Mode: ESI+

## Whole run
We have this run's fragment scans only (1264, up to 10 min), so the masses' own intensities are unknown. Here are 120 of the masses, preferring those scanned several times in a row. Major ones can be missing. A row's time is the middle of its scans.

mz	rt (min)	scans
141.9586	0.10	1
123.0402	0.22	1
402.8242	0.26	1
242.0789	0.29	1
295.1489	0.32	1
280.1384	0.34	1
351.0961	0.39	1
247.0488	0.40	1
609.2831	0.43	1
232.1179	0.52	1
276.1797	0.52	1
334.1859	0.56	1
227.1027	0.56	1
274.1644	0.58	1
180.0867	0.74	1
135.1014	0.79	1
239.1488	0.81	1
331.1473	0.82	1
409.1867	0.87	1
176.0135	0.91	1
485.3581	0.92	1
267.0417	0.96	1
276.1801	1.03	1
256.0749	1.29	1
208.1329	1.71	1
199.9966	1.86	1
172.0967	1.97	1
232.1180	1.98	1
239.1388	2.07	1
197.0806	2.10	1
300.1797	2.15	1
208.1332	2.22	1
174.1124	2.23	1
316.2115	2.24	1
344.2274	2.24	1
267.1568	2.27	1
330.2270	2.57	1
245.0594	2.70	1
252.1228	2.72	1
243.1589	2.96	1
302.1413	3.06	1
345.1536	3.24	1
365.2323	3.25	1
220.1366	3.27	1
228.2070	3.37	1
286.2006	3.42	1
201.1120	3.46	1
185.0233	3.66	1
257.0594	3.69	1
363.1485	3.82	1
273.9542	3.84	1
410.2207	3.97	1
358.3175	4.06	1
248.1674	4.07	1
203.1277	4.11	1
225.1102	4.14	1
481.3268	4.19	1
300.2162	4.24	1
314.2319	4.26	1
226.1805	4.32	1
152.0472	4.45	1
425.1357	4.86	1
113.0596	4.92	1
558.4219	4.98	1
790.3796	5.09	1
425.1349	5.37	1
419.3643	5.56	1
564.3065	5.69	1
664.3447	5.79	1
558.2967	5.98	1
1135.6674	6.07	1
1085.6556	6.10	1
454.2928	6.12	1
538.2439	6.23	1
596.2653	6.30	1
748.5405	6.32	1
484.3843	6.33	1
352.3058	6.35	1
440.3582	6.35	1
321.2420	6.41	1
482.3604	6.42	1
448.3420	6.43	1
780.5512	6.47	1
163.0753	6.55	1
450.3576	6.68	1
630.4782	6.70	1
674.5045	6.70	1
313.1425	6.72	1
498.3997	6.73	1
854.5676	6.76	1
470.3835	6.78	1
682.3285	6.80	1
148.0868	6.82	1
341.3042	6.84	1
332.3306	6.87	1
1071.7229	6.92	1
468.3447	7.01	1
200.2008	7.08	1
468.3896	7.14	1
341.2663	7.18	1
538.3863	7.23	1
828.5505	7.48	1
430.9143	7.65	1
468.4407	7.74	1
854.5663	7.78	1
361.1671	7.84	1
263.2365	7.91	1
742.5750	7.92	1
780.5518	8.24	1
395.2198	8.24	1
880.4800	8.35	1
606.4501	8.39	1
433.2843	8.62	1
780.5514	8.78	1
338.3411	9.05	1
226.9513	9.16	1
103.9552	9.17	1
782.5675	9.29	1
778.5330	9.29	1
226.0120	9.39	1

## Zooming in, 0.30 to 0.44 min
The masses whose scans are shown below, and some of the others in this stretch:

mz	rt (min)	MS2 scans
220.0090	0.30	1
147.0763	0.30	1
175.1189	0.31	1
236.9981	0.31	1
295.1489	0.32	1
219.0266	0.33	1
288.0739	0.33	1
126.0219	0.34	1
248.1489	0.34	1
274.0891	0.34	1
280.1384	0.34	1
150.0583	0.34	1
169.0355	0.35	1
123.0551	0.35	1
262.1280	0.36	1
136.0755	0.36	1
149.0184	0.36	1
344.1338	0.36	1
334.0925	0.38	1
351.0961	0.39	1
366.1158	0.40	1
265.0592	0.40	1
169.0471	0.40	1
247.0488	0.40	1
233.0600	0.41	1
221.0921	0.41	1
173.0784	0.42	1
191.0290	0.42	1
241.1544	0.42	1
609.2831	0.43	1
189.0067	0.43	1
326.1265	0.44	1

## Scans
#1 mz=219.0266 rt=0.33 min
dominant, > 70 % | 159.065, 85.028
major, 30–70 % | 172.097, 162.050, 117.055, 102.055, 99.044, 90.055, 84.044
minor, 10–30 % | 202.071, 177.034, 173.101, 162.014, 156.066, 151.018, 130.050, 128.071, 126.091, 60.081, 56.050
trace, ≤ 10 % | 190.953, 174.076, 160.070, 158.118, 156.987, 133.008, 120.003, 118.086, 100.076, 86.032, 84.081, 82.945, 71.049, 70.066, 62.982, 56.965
Best ion formula, uncertain: C6H12KO6+. Another ion of the same compound would help confirm this. Some main peaks are unassigned, so the spectrum may be mixed.

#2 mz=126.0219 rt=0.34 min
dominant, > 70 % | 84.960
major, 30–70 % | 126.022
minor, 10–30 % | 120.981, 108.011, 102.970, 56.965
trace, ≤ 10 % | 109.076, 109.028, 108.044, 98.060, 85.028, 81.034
The ion is C2H8NO3S+. Some main peaks are unassigned, so the spectrum may be mixed.

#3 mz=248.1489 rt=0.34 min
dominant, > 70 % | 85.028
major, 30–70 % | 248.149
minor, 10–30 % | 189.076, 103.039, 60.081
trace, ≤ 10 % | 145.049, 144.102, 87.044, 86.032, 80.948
[M+H]+ of CAR 4:0;O, C11H21NO5; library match, given at the level the spectrum supports. Class: acylcarnitine.
Peak assignments:
60.081 C3H10N+
85.028 C4H5O2+
103.039 C4H7O3+
144.102 C7H14NO2+
189.076 C8H13O5+ loss of C3H9N
248.149 precursor

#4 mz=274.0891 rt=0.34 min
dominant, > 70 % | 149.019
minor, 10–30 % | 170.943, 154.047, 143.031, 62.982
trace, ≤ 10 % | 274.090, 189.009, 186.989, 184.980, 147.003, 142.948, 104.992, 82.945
The ion is C9H17NNaO7+. A better scan would help confirm this. Some main peaks are unassigned, so the spectrum may be mixed.

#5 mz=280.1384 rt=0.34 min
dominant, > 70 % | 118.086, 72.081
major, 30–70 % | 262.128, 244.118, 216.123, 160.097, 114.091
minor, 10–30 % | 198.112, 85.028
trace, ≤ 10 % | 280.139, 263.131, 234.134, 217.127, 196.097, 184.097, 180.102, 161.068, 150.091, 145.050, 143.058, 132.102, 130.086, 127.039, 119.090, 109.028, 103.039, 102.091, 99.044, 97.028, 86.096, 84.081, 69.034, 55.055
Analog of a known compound (CC(C)(C)C(N)C(=O)OCC(=O)C(O)C(O)C(O)CO); mass difference -14.0157, -CH2. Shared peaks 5, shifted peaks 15. Likely C11H21NO7, observed as [M+H]+. The formula is firmer than the structure.
Peak assignments:
55.055 C4H7+
72.081 C4H10N+
84.081 C5H10N+
85.028 C4H5O2+
86.096 C5H12N+
97.028 C5H5O2+
102.091 C5H12NO+
114.091 C6H12NO+
118.086 C5H12NO2+
130.086 C6H12NO2+
132.102 C6H14NO2+
150.091 C9H12NO+
196.097 C10H14NO3+
198.112 C10H16NO3+
216.123 C10H18NO4+ loss of CH2O2 + H2O
234.134 C10H20NO5+ loss of CH2O2
244.118 C11H18NO5+ loss of 2 H2O
262.128 C11H20NO6+ loss of H2O
280.139 precursor

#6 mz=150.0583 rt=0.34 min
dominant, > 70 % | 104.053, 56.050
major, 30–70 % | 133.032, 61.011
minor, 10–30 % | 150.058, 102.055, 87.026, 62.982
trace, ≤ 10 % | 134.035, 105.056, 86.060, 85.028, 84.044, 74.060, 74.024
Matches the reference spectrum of Methionine. Formula C5H11NO2S, ion [M+H]+, structure CSCCC(N)C(=O)O. (Carboxylic acids and derivatives).
Peak assignments:
56.050 C3H6N+ loss of C2H6O2S
61.011 C2H5S+ loss of C3H7NO2
74.024 C2H4NO2+ loss of C3H8S
74.060 C3H8NO+ loss of C2H4OS
84.044 C4H6NO+
85.028 C4H5O2+
87.026 C4H7S+ loss of CH5NO2
102.055 C4H8NO2+ loss of CH4S
104.053 C4H10NS+ loss of CH2O2
133.032 C5H9O2S+ loss of NH3
150.058 precursor

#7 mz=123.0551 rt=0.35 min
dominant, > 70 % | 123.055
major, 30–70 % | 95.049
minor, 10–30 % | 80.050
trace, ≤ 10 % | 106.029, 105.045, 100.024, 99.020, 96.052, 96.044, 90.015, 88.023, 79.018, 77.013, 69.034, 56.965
The ion is C6H7N2O+.

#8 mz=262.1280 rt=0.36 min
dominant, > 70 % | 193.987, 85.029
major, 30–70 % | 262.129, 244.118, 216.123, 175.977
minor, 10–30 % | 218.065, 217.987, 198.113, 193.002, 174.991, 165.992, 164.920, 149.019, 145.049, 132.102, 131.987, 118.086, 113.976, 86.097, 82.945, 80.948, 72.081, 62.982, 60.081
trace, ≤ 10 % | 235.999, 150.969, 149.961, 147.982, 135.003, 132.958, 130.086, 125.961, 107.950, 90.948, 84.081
acylcarnitine; CAR 4:1;O2; C11H19NO6; [M+H]+. The places of the oxygens and of any double bond are not determined.
Peak assignments:
60.081 C3H10N+
72.081 C4H10N+
84.081 C5H10N+
85.029 C4H5O2+
86.097 C5H12N+
118.086 C5H12NO2+
130.086 C6H12NO2+
132.102 C6H14NO2+
145.049 C6H9O4+
198.113 C10H16NO3+ loss of CH2O2 + H2O
216.123 C10H18NO4+ loss of CH2O2
244.118 C11H18NO5+ loss of H2O
262.129 precursor

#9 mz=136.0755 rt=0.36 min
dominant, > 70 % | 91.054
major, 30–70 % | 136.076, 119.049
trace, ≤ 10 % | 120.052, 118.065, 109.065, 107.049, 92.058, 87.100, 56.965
The ion is C8H10NO+. Estimated probability 1.00.
Peak assignments:
91.054 C7H7+ loss of CH3NO
118.065 C8H8N+ loss of H2O
119.049 C8H7O+ loss of NH3
136.076 precursor

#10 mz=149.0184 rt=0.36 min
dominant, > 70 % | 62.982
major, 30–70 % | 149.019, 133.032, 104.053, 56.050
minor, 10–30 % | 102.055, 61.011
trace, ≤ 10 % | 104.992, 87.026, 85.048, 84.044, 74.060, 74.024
Formula: undetermined. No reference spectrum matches.

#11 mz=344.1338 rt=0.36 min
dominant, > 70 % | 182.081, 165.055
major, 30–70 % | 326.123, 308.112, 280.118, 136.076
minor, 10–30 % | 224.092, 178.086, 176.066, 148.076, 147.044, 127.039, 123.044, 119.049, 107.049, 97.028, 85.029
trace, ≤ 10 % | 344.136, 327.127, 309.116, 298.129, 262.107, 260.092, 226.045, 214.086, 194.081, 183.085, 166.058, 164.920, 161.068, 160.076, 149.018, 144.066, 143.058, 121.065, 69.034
Likely formula C15H21NO8 ([M+H]+, ion C15H22NO8+). Estimated probability 0.99. Likely class: Carboxylic acids and derivatives.
Peak assignments:
69.034 C4H5O+
85.029 C4H5O2+
97.028 C5H5O2+
107.049 C7H7O+
119.049 C8H7O+
121.065 C8H9O+
123.044 C7H7O2+
127.039 C6H7O3+
136.076 C8H10NO+
144.066 C6H10NO3+
147.044 C9H7O2+
148.076 C9H10NO+
160.076 C10H10NO+
165.055 C9H9O3+
178.086 C10H12NO2+
182.081 C9H12NO3+
194.081 C10H12NO3+
224.092 C11H14NO4+
260.092 C14H14NO4+
262.107 C14H16NO4+
280.118 C14H18NO5+ loss of CH2O2 + H2O
308.112 C15H18NO6+ loss of 2 H2O
326.123 C15H20NO7+ loss of H2O
344.136 precursor
Possible structures for C15H21NO8 [M+H]+ (probability):
O=C(O)C(Cc1ccc(O)cc1)NC1OC(CO)C(O)C(O)C1O 10%
N-Fructosyl tyrosine, O=C(O)C(Cc1ccc(O)cc1)NCC1(O)OC(CO)C(O)C1O 8%
N-(1-deoxy-fructopyranos-1-yl)-tyrosine betaine, O=C(O)C(Cc1ccc(O)cc1)NCC1(O)OCC(O)C(O)C1O 8%
O=C(O)C(Cc1ccc(O)cc1)NC1(CO)OC(CO)C(O)C1O 5%
O=CC(NC(Cc1ccc(O)cc1)C(=O)O)C(O)C(O)C(O)CO (in silico) 3%
something else 66%

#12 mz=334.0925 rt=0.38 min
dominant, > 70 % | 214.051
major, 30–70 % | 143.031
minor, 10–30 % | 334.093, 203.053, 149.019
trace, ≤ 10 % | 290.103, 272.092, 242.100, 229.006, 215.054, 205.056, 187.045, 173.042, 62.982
Likely formula C11H21NO7S ([M+Na]+, ion C11H21NNaO7S+). Estimated probability 0.93. Likely class: Carboxylic acids and derivatives.
Peak assignments:
143.031 C4H8NaO4+
203.053 C6H12NaO6+
214.051 C7H13NNaO3S+
290.103 C10H21NNaO5S+ loss of CO2
334.093 precursor
Possible structures for C11H21NO7S [M+Na]+ (probability):
CSCCC(NC(C=O)C(O)C(O)C(O)CO)C(=O)O (in silico) 12%
something else 88%

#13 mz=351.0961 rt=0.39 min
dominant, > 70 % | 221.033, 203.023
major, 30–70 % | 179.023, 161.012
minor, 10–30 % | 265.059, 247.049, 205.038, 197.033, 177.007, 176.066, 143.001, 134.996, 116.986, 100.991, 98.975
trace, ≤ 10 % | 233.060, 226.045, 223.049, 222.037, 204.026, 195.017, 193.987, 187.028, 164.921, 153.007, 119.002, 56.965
Likely calcium adduct ion: CaC12H23O9+. Estimated probability 0.80.

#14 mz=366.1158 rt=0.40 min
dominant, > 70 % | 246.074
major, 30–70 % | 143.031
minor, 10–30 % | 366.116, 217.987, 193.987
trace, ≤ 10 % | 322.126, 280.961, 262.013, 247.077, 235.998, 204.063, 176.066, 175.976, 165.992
Elutes with scan 11, and together they fit one molecule, C15H21NO8, as [M+H]+ there and [M+Na]+ here. That would make the ion C15H21NNaO8+.
Peak assignments:
143.031 C4H8NaO4+
246.074 C11H13NNaO4+
322.126 C14H21NNaO6+ loss of CO2
366.116 precursor
Possible structures for C15H21NO8 [M+Na]+ (probability):
O=CC(NC(Cc1ccc(O)cc1)C(=O)O)C(O)C(O)C(O)CO (in silico) 9%
N-(1-deoxy-fructopyranos-1-yl)-tyrosine betaine, O=C(O)C(Cc1ccc(O)cc1)NCC1(O)OCC(O)C(O)C1O 7%
O=C(O)C(Cc1ccc(O)cc1)N=CC(O)C(O)C(O)C(O)CO (in silico) 3%
something else 81%

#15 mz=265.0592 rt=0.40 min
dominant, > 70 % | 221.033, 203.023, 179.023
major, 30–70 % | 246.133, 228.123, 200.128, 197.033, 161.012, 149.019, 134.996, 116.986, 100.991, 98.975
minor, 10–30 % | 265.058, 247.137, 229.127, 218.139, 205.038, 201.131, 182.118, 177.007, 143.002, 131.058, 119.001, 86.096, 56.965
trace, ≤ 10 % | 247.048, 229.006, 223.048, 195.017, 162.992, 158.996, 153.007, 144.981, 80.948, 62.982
Likely calcium adduct ion: CaC8H17O7+. Estimated probability 0.67.

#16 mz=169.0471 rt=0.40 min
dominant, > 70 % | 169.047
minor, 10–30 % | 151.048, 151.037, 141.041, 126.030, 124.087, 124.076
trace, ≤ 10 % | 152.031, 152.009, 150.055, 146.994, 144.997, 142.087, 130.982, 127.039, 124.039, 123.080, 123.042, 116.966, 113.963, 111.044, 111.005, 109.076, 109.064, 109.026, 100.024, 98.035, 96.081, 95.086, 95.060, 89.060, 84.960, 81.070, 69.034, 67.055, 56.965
Best ion formula, uncertain: C6H10NaO4+.

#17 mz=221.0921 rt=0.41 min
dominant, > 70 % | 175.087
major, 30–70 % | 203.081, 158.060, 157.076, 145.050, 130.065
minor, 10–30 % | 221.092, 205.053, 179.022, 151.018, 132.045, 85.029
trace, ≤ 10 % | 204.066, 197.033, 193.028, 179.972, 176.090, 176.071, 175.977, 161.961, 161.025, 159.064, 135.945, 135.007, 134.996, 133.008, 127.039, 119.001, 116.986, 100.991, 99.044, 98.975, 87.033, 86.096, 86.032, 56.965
Likely formula C11H12N2O3 ([M+H]+, ion C11H13N2O3+). Estimated probability 0.96.
Peak assignments:
85.029 C4H5O2+
99.044 C5H7O2+
127.039 C6H7O3+ loss of C5H6N2
130.065 C9H8N+ loss of C2H5NO3
132.045 C8H6NO+ loss of C3H7NO2
157.076 C10H9N2+ loss of CH2O2 + H2O
158.060 C10H8NO+ loss of CH5NO2
175.087 C10H11N2O+ loss of CH2O2
203.081 C11H11N2O2+ loss of H2O
204.066 C11H10NO3+ loss of NH3
221.092 precursor
Possible structures for C11H12N2O3 [M+H]+ (probability):
Oxindolylalanine, NC(CC1C(=O)Nc2ccccc21)C(=O)O 33%
O=C(O)C1CC2(O)c3ccccc3NC2N1 12%
O=CC1CC2(O)c3ccccc3NC2(O)N1 5%
something else 50%

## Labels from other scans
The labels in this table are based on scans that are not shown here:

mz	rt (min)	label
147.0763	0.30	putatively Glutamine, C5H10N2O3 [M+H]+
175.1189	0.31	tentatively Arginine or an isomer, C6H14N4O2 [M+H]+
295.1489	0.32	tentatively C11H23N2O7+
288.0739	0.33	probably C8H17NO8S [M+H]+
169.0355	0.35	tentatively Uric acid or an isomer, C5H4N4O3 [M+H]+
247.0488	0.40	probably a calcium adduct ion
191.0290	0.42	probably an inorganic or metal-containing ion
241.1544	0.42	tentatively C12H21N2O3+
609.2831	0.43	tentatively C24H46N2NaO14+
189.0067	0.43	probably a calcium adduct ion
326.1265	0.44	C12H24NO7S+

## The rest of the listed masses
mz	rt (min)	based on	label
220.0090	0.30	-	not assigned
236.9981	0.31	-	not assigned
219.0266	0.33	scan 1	tentatively C6H12KO6+ (the spectrum may be mixed)
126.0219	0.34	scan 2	probably C2H8NO3S+ (the spectrum may be mixed)
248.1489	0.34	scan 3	putatively CAR 4:0;O, C11H21NO5 [M+H]+
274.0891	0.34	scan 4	probably C9H17NNaO7+ (the spectrum may be mixed)
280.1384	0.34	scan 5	probably C11H21NO7 [M+H]+
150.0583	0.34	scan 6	putatively Methionine, C5H11NO2S [M+H]+
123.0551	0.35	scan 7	probably C6H7N2O+
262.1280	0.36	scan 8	CAR 4:1;O2, C11H19NO6 [M+H]+
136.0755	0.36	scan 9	C8H10NO+
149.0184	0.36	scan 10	not assigned
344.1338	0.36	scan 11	probably C15H21NO8 [M+H]+
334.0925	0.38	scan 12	probably C11H21NO7S [M+Na]+
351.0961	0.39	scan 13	probably a calcium adduct ion
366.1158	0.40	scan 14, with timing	probably [M+Na]+ of the molecule that gives 344.1338 (C15H21NO8)
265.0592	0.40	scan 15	probably a calcium adduct ion
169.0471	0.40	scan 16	tentatively C6H10NaO4+
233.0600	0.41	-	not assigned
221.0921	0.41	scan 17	probably C11H12N2O3 [M+H]+
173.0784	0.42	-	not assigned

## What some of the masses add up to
- At 0.36 min, 2 masses probably come from one molecule, C15H21NO8: 344.1338 [M+H]+ and 366.1158 [M+Na]+.